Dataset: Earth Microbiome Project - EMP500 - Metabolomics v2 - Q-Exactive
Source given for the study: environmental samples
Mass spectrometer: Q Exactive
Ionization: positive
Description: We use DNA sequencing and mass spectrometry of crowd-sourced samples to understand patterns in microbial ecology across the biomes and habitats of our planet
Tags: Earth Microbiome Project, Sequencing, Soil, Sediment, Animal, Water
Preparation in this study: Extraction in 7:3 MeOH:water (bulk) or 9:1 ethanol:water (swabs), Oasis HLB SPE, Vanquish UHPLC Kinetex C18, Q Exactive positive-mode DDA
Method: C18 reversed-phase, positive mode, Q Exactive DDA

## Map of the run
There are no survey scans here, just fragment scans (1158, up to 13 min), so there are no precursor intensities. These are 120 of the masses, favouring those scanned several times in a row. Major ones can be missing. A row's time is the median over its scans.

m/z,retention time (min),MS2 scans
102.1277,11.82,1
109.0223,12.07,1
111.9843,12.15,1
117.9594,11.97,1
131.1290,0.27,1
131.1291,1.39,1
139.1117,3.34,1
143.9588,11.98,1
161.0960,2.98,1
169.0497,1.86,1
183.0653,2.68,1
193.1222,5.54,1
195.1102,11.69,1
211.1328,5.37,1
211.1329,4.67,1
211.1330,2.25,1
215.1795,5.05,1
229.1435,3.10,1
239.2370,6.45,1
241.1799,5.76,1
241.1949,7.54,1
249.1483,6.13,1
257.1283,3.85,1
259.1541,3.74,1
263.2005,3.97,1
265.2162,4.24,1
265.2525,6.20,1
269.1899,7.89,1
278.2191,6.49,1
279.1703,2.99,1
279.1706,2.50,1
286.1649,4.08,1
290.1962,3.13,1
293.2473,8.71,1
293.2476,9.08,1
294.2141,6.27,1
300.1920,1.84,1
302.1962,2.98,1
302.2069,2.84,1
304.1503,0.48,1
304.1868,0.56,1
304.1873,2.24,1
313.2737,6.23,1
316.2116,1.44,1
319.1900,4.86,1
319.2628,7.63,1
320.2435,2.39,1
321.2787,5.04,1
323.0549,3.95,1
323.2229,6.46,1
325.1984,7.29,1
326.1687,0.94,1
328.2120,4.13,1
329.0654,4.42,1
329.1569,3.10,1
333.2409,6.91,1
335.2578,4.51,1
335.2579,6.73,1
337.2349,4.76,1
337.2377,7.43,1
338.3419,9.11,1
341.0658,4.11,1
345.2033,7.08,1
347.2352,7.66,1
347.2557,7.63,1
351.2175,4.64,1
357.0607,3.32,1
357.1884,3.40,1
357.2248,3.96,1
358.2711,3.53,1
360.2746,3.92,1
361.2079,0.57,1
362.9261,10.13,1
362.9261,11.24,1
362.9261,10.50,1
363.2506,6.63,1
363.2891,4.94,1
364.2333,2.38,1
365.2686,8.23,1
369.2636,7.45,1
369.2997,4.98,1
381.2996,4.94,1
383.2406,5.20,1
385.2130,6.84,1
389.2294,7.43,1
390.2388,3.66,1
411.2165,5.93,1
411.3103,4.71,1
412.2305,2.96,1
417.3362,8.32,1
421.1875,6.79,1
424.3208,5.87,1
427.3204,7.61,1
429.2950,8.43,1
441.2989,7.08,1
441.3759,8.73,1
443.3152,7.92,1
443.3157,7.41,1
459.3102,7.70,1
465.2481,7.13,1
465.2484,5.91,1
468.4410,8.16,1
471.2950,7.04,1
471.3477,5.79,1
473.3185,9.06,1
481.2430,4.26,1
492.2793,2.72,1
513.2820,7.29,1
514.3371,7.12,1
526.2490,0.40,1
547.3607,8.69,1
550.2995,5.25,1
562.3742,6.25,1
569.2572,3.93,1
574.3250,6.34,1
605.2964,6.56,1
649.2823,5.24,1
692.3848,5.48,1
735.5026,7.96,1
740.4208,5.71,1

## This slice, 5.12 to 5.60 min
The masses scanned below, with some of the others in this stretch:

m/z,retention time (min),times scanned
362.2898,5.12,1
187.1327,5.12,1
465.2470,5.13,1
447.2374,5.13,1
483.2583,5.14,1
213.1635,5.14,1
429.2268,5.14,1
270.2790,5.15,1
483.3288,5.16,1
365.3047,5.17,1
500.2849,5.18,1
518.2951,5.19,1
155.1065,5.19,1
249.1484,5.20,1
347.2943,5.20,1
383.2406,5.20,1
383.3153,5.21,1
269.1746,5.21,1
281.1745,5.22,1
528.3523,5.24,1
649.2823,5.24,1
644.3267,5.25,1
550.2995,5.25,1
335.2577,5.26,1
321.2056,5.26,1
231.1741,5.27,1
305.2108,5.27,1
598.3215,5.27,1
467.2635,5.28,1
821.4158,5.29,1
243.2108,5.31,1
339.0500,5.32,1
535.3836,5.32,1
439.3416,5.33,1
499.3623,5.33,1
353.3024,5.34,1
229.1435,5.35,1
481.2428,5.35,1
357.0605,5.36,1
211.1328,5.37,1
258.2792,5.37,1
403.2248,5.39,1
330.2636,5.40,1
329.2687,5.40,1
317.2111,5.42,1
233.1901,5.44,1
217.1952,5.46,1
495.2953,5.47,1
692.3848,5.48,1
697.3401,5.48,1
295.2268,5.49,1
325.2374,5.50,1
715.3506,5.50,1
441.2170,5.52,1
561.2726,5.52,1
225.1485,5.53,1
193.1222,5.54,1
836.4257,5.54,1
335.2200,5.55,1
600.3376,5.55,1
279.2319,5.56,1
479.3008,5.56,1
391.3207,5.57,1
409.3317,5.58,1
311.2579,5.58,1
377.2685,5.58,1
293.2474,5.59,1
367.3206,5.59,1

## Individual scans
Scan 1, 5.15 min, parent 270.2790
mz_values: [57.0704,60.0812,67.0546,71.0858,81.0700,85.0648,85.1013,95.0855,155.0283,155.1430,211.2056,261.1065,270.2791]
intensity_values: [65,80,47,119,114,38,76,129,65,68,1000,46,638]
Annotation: Tentatively trimethyl(5-oxotetradecyl)azanium, CCCCCCCCCC(=O)CCCC[N+](C)(C)C (C17H36NO, [M]+). (p = 0.55).
Peak formulas, by exact mass: 57.0704 C4H9+; 60.0812 C3H10N+; 67.0546 C5H7+; 71.0858 C5H11+; 81.0700 C6H9+; 85.1013 C6H13+; 95.0855 C7H11+; 155.1430 C10H19O+; 211.2056 C14H27O+; 270.2791 precursor
Structure candidates for C17H36NO [M]+, most likely first: trimethyl(5-oxotetradecyl)azanium, CCCCCCCCCC(=O)CCCC[N+](C)(C)C: 0.55; something else: 0.45

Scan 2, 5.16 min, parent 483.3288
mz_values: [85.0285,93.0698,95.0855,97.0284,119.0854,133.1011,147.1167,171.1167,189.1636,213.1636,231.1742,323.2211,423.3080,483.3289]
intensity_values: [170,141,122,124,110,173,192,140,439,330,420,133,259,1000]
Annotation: Mass differences fit C2H4O2 to 423.3080. Low-mass fragments fit 171.1167 C13H15+, 119.0854 C9H11+, 97.0284 C5H5O2+, 95.0855 C7H11+, 93.0698 C7H9+, 85.0285 C4H5O2+. Candidate ion formulas, none certain: C31H47O2S+, score 0.24; C25H48NaO7+, score 0.09. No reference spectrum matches.

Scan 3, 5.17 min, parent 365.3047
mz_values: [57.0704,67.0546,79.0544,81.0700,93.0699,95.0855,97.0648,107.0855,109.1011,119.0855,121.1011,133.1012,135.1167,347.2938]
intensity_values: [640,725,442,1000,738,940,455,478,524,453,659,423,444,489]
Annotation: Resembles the [M+H]+ spectrum of FA 18:2;O (m/z 297.2424); the precursor differs by +C5H8. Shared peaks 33, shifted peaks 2. Ion C23H41O3+, neutral C23H40O3. The formula is firmer than the structure.
Peak formulas, by exact mass: 57.0704 C4H9+; 67.0546 C5H7+; 79.0544 C6H7+; 81.0700 C6H9+; 93.0699 C7H9+; 95.0855 C7H11+; 97.0648 C6H9O+; 107.0855 C8H11+; 109.1011 C8H13+; 119.0855 C9H11+; 347.2938 C23H39O2+

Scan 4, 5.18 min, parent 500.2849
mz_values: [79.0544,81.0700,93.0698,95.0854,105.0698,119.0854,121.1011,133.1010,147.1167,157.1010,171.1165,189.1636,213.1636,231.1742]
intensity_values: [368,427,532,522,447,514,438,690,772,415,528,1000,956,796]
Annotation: Likely formula C25H38O9 ([M+NH4]+, ion C25H42NO9+). (p = 0.87).
Peak formulas, by exact mass: 79.0544 C6H7+; 81.0700 C6H9+; 93.0698 C7H9+; 95.0854 C7H11+; 105.0698 C8H9+; 119.0854 C9H11+; 157.1010 C12H13+; 171.1165 C13H15+; 189.1636 C14H21+; 213.1636 C16H21+; 231.1742 C16H23O+

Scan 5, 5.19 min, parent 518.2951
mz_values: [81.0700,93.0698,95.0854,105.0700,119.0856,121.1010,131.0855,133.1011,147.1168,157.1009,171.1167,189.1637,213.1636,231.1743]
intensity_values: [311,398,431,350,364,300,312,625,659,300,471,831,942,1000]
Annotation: Best ion formula, uncertain: C25H44NO10+. (p = 0.81).
Peak formulas, by exact mass: 81.0700 C6H9+; 93.0698 C7H9+; 95.0854 C7H11+; 105.0700 C8H9+; 119.0856 C9H11+; 157.1009 C12H13+; 171.1167 C13H15+; 189.1637 C14H21+; 213.1636 C16H21+; 231.1743 C16H23O+

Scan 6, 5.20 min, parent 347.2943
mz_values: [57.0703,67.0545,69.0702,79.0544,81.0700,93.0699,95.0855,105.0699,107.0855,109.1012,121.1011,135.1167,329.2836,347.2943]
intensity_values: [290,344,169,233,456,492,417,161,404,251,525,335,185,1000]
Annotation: Elutes with scan 3, and together they fit one molecule, C23H40O3, as [M+H]+ there and [M+H-H2O]+ here. That would make the ion C23H39O2+.
Peak formulas, by exact mass: 57.0703 C4H9+; 67.0545 C5H7+; 69.0702 C5H9+; 79.0544 C6H7+; 81.0700 C6H9+; 93.0699 C7H9+; 95.0855 C7H11+; 105.0699 C8H9+; 107.0855 C8H11+; 109.1012 C8H13+; 329.2836 C23H37O+; 347.2943 precursor

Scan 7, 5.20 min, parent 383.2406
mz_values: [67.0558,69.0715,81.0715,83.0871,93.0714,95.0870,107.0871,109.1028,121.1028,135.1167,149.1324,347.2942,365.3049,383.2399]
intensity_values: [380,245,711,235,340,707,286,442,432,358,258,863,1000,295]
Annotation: Low-mass fragments fit 149.1324 C11H17+. No formula scored well. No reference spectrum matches.

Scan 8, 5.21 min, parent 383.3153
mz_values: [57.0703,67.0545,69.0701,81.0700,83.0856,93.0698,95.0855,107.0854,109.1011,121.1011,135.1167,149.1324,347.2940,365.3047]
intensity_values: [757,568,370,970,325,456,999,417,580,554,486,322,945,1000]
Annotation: Level 3: related to FA 18:1;O2, with +C5H8 (+68.0626 Da). (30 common, 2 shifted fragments) That gives C23H42O4 ([M+H]+). The link is tentative.
Peak formulas, by exact mass: 57.0703 C4H9+; 67.0545 C5H7+; 69.0701 C5H9+; 81.0700 C6H9+; 83.0856 C6H11+; 93.0698 C7H9+; 95.0855 C7H11+; 107.0854 C8H11+; 109.1011 C8H13+; 149.1324 C11H17+; 347.2940 C23H39O2+

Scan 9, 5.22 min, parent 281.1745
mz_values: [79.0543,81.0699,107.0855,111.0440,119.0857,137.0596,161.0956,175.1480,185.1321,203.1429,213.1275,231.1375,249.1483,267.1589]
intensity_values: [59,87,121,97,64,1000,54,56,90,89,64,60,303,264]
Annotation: Likely formula C16H24O4 ([M+H]+, ion C16H25O4+). (p = 0.86).
Peak formulas, by exact mass: 79.0543 C6H7+; 81.0699 C6H9+; 107.0855 C8H11+; 111.0440 C6H7O2+; 119.0857 C9H11+; 137.0596 C8H9O2+; 161.0956 C11H13O+; 175.1480 C13H19+; 185.1321 C14H17+; 203.1429 C14H19O+; 213.1275 C15H17O+; 231.1375 C15H19O2+; 249.1483 C15H21O3+; 267.1589 C15H23O4+

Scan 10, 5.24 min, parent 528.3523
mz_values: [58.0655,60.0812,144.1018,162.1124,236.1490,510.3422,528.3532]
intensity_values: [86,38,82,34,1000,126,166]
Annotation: Tentatively the lipid LDGTS 18:3;O2 (C28H49NO8, [M+H]+). (p = 0.74).
Peak formulas, by exact mass: 58.0655 C3H8N+; 144.1018 C7H14NO2+; 236.1490 C10H22NO5+; 510.3422 C28H48NO7+; 528.3532 precursor

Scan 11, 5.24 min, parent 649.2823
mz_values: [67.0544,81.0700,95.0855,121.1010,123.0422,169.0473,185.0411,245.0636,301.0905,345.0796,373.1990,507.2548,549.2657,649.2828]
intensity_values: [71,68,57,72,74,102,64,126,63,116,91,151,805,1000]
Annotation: Likely formula C31H46O13 ([M+Na]+, ion C31H46NaO13+). (p = 0.78).
Peak formulas, by exact mass: 67.0544 C5H7+; 81.0700 C6H9+; 95.0855 C7H11+; 123.0422 C5H8NaO2+; 169.0473 C6H10NaO4+; 185.0411 C6H10NaO5+; 245.0636 C8H14NaO7+; 345.0796 C12H18NaO10+; 373.1990 C20H30NaO5+; 507.2548 C25H40NaO9+; 549.2657 C27H42NaO10+; 649.2828 precursor

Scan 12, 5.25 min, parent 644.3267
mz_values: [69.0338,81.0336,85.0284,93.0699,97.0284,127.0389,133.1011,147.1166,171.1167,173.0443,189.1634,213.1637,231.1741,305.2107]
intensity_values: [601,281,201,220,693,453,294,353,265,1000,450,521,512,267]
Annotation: Comes out with scan 11, and together they fit one molecule, C31H46O13, as [M+Na]+ there and [M+NH4]+ here. The ion is then C31H50NO13+.
Peak formulas, by exact mass: 69.0338 C4H5O+; 81.0336 C5H5O+; 85.0284 C4H5O2+; 93.0699 C7H9+; 97.0284 C5H5O2+; 127.0389 C6H7O3+; 171.1167 C13H15+; 173.0443 C7H9O5+; 189.1634 C14H21+; 213.1637 C16H21+; 231.1741 C16H23O+; 305.2107 C19H29O3+

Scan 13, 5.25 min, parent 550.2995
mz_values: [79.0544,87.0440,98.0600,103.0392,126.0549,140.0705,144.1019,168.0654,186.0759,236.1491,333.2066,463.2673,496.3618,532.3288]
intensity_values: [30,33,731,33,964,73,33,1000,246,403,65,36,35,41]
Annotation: Low-mass fragments fit 168.0654 C8H10NO3+, 140.0705 C7H10NO2+, 126.0549 C6H8NO2+, 98.0600 C5H8NO+. Candidate ion formulas, none certain: C29H44NO9+, score 0.11. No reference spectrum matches.

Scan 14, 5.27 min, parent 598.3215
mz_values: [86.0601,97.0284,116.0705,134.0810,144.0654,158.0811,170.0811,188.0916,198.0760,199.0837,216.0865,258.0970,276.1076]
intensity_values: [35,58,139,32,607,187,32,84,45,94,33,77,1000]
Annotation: Best ion formula, uncertain: C30H48NO11+. Another ion of the same compound would help confirm this. (p = 0.69).
Peak formulas, by exact mass: 97.0284 C5H5O2+; 116.0705 C5H10NO2+; 144.0654 C6H10NO3+; 158.0811 C7H12NO3+; 188.0916 C8H14NO4+; 198.0760 C9H12NO4+; 258.0970 C11H16NO6+; 276.1076 C11H18NO7+

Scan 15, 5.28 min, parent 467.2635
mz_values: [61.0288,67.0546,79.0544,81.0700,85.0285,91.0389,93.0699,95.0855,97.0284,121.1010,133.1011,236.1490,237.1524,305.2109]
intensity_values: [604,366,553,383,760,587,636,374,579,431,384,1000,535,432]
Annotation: Best ion formula, uncertain: C25H39O8+. (p = 0.53).
Peak formulas, by exact mass: 61.0288 C2H5O2+; 67.0546 C5H7+; 79.0544 C6H7+; 81.0700 C6H9+; 85.0285 C4H5O2+; 91.0389 C3H7O3+; 93.0699 C7H9+; 95.0855 C7H11+; 97.0284 C5H5O2+; 305.2109 C19H29O3+

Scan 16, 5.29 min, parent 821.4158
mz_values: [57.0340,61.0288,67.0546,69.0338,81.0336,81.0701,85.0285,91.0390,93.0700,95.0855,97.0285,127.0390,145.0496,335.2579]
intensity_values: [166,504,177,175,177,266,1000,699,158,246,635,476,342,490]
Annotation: Best ion formula, uncertain: C39H65O18+. (p = 0.56).
Peak formulas, by exact mass: 57.0340 C3H5O+; 61.0288 C2H5O2+; 67.0546 C5H7+; 69.0338 C4H5O+; 81.0336 C5H5O+; 81.0701 C6H9+; 85.0285 C4H5O2+; 91.0390 C3H7O3+; 93.0700 C7H9+; 95.0855 C7H11+; 97.0285 C5H5O2+; 127.0390 C6H7O3+; 145.0496 C6H9O4+; 335.2579 C21H35O3+

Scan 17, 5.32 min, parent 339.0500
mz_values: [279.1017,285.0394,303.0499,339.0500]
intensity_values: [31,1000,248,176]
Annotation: Best ion formula, uncertain: C18H11O7+. (p = 0.89).
Peak formulas, by exact mass: 285.0394 C15H9O6+; 339.0500 precursor

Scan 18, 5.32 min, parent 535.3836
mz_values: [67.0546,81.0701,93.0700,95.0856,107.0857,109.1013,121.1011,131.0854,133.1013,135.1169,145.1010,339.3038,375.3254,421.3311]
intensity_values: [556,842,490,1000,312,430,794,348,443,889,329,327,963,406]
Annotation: Candidate ion formulas, none certain: C28H55O9+, score 0.83. If right, neutral C28H54O9, [M+H]+. Assuming C28H55O9+: assigned product ions: 421.3311 C26H45O4+, 375.3254 C25H43O2+, 339.3038 C25H39+, 109.1013 C8H13+, 107.0857 C8H11+, 95.0856 C7H11+, 93.0700 C7H9+, 81.0701 C6H9+, 67.0546 C5H7+. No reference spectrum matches.

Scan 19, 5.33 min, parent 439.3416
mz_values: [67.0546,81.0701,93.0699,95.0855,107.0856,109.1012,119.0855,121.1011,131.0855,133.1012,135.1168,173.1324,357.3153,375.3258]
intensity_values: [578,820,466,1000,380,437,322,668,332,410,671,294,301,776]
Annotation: Best ion formula, uncertain: C26H47O5+. (p = 0.67).
Peak formulas, by exact mass: 67.0546 C5H7+; 81.0701 C6H9+; 93.0699 C7H9+; 95.0855 C7H11+; 107.0856 C8H11+; 109.1012 C8H13+; 119.0855 C9H11+; 173.1324 C13H17+; 357.3153 C25H41O+; 375.3258 C25H43O2+

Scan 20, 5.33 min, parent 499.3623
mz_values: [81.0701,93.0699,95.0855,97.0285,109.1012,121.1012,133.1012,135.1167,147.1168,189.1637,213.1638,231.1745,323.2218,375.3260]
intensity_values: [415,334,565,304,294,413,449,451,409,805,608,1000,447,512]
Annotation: Candidate ion formulas, none certain: C28H51O7+, score 0.86. If right, neutral C28H50O7, [M+H]+. Assuming C28H51O7+: peaks explained: 375.3260 C25H43O2+, 323.2218 C19H31O4+, 231.1745 C16H23O+, 213.1638 C16H21+, 189.1637 C14H21+, 109.1012 C8H13+, 97.0285 C5H5O2+, 95.0855 C7H11+, 93.0699 C7H9+, 81.0701 C6H9+. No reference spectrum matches.

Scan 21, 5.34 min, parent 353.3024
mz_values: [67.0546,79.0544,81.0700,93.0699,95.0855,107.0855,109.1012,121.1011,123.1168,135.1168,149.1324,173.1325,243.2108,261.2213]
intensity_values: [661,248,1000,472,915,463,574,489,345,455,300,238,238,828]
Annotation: Low-mass fragments fit 149.1324 C11H17+, 123.1168 C9H15+, 109.1012 C8H13+, 107.0855 C8H11+, 95.0855 C7H11+, 93.0699 C7H9+, 81.0700 C6H9+, 79.0544 C6H7+, 67.0546 C5H7+. No formula scored well. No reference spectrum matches.

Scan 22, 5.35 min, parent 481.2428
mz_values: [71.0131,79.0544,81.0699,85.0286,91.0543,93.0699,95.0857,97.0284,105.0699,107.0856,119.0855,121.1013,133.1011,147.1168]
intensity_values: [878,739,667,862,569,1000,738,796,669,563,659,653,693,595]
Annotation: Candidate ion formulas, none certain: C25H37O9+, score 0.85. Assuming C25H37O9+: peaks explained: 119.0855 C9H11+, 107.0856 C8H11+, 105.0699 C8H9+, 97.0284 C5H5O2+, 95.0857 C7H11+, 93.0699 C7H9+, 91.0543 C7H7+, 85.0286 C4H5O2+, 81.0699 C6H9+, 79.0544 C6H7+, 71.0131 C3H3O2+. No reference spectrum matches.

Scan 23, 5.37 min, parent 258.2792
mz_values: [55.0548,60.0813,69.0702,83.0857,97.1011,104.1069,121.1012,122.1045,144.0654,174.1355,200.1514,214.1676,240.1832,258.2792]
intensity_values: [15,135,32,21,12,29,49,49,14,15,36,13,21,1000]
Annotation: Ion formula C16H36NO+; adduct and structure open. (p = 0.91).
Peak formulas, by exact mass: 55.0548 C4H7+; 60.0813 C3H10N+; 69.0702 C5H9+; 83.0857 C6H11+; 97.1011 C7H13+; 104.1069 C5H14NO+; 258.2792 precursor

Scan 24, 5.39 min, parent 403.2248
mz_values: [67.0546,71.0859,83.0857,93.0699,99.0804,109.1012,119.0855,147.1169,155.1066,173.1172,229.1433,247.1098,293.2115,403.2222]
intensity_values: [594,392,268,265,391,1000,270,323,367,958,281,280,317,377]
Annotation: Low-mass fragments fit 173.1172 C9H17O3+, 155.1066 C9H15O2+, 119.0855 C9H11+, 109.1012 C8H13+, 99.0804 C6H11O+, 93.0699 C7H9+, 83.0857 C6H11+, 71.0859 C5H11+, 67.0546 C5H7+. Candidate ion formulas, none certain: C20H36O6P+, score 0.14. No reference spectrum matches. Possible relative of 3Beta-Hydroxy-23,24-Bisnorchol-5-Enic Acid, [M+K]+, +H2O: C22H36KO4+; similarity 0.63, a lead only.

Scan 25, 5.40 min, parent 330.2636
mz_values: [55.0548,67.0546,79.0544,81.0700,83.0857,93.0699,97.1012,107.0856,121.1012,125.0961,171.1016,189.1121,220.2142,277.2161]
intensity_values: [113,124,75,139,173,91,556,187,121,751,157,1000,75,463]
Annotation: Likely formula C18H32O4 ([M+NH4]+, ion C18H36NO4+). (p = 0.72). Likely class: Fatty Acyls.
Peak formulas, by exact mass: 55.0548 C4H7+; 67.0546 C5H7+; 79.0544 C6H7+; 81.0700 C6H9+; 83.0857 C6H11+; 93.0699 C7H9+; 97.1012 C7H13+; 107.0856 C8H11+; 125.0961 C8H13O+; 171.1016 C9H15O3+; 189.1121 C9H17O4+; 277.2161 C18H29O2+
Structure candidates for C18H32O4 [M+NH4]+, most likely first: 9-[(Z)-non-2-enoxy]-9-oxononanoic acid, CCCCCCC=CCOC(=O)CCCCCCCC(=O)O: 0.49; something else: 0.51

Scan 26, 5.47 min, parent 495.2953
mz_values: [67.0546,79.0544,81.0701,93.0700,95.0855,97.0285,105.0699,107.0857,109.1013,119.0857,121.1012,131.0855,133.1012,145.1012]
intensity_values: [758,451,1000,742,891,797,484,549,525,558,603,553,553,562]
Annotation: Best ion formula, uncertain: C27H43O8+. (p = 0.81).
Peak formulas, by exact mass: 67.0546 C5H7+; 79.0544 C6H7+; 81.0701 C6H9+; 93.0700 C7H9+; 95.0855 C7H11+; 97.0285 C5H5O2+; 105.0699 C8H9+; 107.0857 C8H11+; 109.1013 C8H13+; 119.0857 C9H11+

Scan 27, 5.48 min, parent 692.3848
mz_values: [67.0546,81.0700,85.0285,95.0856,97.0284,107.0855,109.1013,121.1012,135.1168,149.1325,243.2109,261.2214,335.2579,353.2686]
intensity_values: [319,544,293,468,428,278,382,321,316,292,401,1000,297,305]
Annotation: Likely formula C33H54O14 ([M+NH4]+, ion C33H58NO14+). (p = 0.95).
Peak formulas, by exact mass: 67.0546 C5H7+; 81.0700 C6H9+; 85.0285 C4H5O2+; 95.0856 C7H11+; 97.0284 C5H5O2+; 107.0855 C8H11+; 109.1013 C8H13+; 149.1325 C11H17+; 243.2109 C18H27+; 261.2214 C18H29O+; 335.2579 C21H35O3+; 353.2686 C21H37O4+

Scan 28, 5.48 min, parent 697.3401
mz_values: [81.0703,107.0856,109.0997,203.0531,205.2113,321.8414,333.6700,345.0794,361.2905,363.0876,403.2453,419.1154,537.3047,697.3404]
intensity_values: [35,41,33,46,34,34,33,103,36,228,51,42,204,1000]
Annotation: Appears at about the same time as scan 27, and together they fit one molecule, C33H54O14, as [M+NH4]+ there and [M+Na]+ here. So this ion is probably C33H54NaO14+.
Peak formulas, by exact mass: 81.0703 C6H9+; 107.0856 C8H11+; 203.0531 C6H12NaO6+; 345.0794 C12H18NaO10+; 403.2453 C22H36NaO5+; 419.1154 C15H24NaO12+; 697.3404 precursor

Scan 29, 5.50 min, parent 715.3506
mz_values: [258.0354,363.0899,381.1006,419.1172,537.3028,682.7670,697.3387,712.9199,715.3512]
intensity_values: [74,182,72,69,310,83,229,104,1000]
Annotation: Best ion formula, uncertain: C33H56NaO15+. Another ion of the same compound would help confirm this. (p = 0.67).
Peak formulas, by exact mass: 363.0899 C12H20NaO11+; 381.1006 C12H22NaO12+; 537.3028 C27H46NaO9+; 697.3387 C33H54NaO14+; 715.3512 precursor

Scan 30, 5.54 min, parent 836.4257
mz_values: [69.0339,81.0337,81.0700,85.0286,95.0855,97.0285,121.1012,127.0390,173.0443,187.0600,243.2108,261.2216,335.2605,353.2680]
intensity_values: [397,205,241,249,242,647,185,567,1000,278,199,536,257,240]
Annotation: Low-mass fragments fit 173.0443 C7H9O5+, 127.0390 C6H7O3+, 97.0285 C5H5O2+, 95.0855 C7H11+, 85.0286 C4H5O2+, 81.0700 C6H9+, 81.0337 C5H5O+, 69.0339 C4H5O+. No formula scored well. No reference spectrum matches. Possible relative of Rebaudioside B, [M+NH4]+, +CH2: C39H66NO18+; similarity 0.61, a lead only.

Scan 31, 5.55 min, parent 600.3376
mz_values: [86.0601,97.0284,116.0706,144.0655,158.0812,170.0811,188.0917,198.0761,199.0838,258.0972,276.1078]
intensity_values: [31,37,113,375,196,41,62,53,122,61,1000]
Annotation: Best ion formula, uncertain: C30H50NO11+. (p = 0.59).
Peak formulas, by exact mass: 116.0706 C5H10NO2+; 144.0655 C6H10NO3+; 158.0812 C7H12NO3+; 170.0811 C8H12NO3+; 188.0917 C8H14NO4+; 198.0761 C9H12NO4+; 199.0838 C9H13NO4+•; 258.0972 C11H16NO6+; 276.1078 C11H18NO7+

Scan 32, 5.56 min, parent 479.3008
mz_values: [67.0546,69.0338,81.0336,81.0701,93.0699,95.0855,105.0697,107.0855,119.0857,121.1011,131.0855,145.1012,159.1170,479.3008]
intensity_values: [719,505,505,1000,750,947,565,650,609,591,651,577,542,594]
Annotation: Ion formula C27H43O7+; adduct and structure open. (p = 0.93).
Peak formulas, by exact mass: 67.0546 C5H7+; 69.0338 C4H5O+; 81.0336 C5H5O+; 81.0701 C6H9+; 93.0699 C7H9+; 95.0855 C7H11+; 105.0697 C8H9+; 107.0855 C8H11+; 119.0857 C9H11+; 159.1170 C12H15+; 479.3008 precursor

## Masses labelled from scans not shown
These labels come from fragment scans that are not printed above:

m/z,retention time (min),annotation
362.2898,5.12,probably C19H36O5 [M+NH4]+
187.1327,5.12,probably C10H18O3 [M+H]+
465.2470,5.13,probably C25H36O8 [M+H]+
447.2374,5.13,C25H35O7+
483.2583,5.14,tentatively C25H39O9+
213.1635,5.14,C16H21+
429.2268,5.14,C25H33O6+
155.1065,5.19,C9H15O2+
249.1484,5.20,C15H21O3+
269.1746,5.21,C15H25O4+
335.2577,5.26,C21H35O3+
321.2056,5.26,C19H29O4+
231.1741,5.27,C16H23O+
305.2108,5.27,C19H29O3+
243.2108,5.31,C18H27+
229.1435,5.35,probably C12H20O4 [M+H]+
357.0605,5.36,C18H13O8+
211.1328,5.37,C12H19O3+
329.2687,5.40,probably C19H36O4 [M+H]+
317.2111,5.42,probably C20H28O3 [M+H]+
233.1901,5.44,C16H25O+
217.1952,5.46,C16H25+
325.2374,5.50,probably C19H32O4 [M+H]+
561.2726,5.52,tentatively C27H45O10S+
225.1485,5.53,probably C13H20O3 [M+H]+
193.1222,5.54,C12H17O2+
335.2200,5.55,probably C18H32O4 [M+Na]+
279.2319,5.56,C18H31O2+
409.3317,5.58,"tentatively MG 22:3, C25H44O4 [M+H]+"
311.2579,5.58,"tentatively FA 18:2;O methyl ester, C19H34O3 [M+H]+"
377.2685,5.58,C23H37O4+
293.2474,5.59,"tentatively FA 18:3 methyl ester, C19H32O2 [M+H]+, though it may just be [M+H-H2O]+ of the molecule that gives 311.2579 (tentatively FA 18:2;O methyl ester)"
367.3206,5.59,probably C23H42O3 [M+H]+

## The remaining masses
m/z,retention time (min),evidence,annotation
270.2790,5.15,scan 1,"tentatively trimethyl(5-oxotetradecyl)azanium, C17H36NO [M]+, usually a lab contaminant"
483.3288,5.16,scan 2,unknown
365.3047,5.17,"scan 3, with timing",probably [M+H-H2O]+ of the molecule that gives 383.3153 (C23H42O4)
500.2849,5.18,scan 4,probably C25H38O9 [M+NH4]+
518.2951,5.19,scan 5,tentatively C25H44NO10+
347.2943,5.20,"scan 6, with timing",probably [M+H-2H2O]+ of the molecule that gives 383.3153 (C23H42O4)
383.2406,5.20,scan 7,unknown
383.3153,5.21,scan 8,probably C23H42O4 [M+H]+
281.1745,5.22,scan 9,probably C16H24O4 [M+H]+
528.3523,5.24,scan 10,"tentatively LDGTS 18:3;O2, C28H49NO8 [M+H]+"
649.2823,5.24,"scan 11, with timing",probably [M+Na]+ of the molecule that gives 644.3267 (C31H46O13)
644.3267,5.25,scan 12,probably C31H46O13 [M+NH4]+
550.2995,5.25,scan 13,unknown
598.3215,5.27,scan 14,tentatively C30H48NO11+
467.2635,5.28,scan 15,tentatively C25H39O8+
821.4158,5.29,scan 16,tentatively C39H65O18+
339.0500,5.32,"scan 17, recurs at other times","tentatively C18H11O7+ (perhaps background, or a peak's tail)"
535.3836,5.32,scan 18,unknown
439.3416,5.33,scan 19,tentatively C26H47O5+
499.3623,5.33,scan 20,unknown
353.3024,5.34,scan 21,unknown
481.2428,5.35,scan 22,unknown
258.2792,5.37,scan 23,C16H36NO+
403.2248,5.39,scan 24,unknown
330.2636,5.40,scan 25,probably C18H32O4 [M+NH4]+
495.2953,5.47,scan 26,tentatively C27H43O8+
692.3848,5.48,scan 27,probably C33H54O14 [M+NH4]+
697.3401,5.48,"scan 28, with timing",probably [M+Na]+ of the molecule that gives 692.3848 (C33H54O14)
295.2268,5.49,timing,probably [M+H-H2O]+ of the molecule that gives 335.2200 (C18H32O4)
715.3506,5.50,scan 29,tentatively C33H56NaO15+
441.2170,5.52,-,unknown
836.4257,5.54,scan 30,unknown
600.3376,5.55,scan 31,tentatively C30H50NO11+
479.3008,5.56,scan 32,C27H43O7+
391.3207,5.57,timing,probably [M+H-H2O]+ of the molecule that gives 409.3317 (tentatively MG 22:3)

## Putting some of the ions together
- At 5.21 min, 3 masses probably come from one molecule, C23H42O4: 383.3153 [M+H]+, 365.3047 [M+H-H2O]+ and 347.2943 [M+H-2H2O]+.
- At 5.25 min, 2 masses probably come from one molecule, C31H46O13: 644.3267 [M+NH4]+ and 649.2823 [M+Na]+.
- At 5.48 min, 2 masses probably come from one molecule, C33H54O14: 692.3848 [M+NH4]+ and 697.3401 [M+Na]+.
- At 5.55 min, 2 masses probably come from one molecule, C18H32O4: 335.2200 [M+Na]+ and 295.2268 [M+H-H2O]+.
- At 5.58 min, 2 masses probably come from one molecule, tentatively MG 22:3 (C25H44O4): 409.3317 [M+H]+ and 391.3207 [M+H-H2O]+.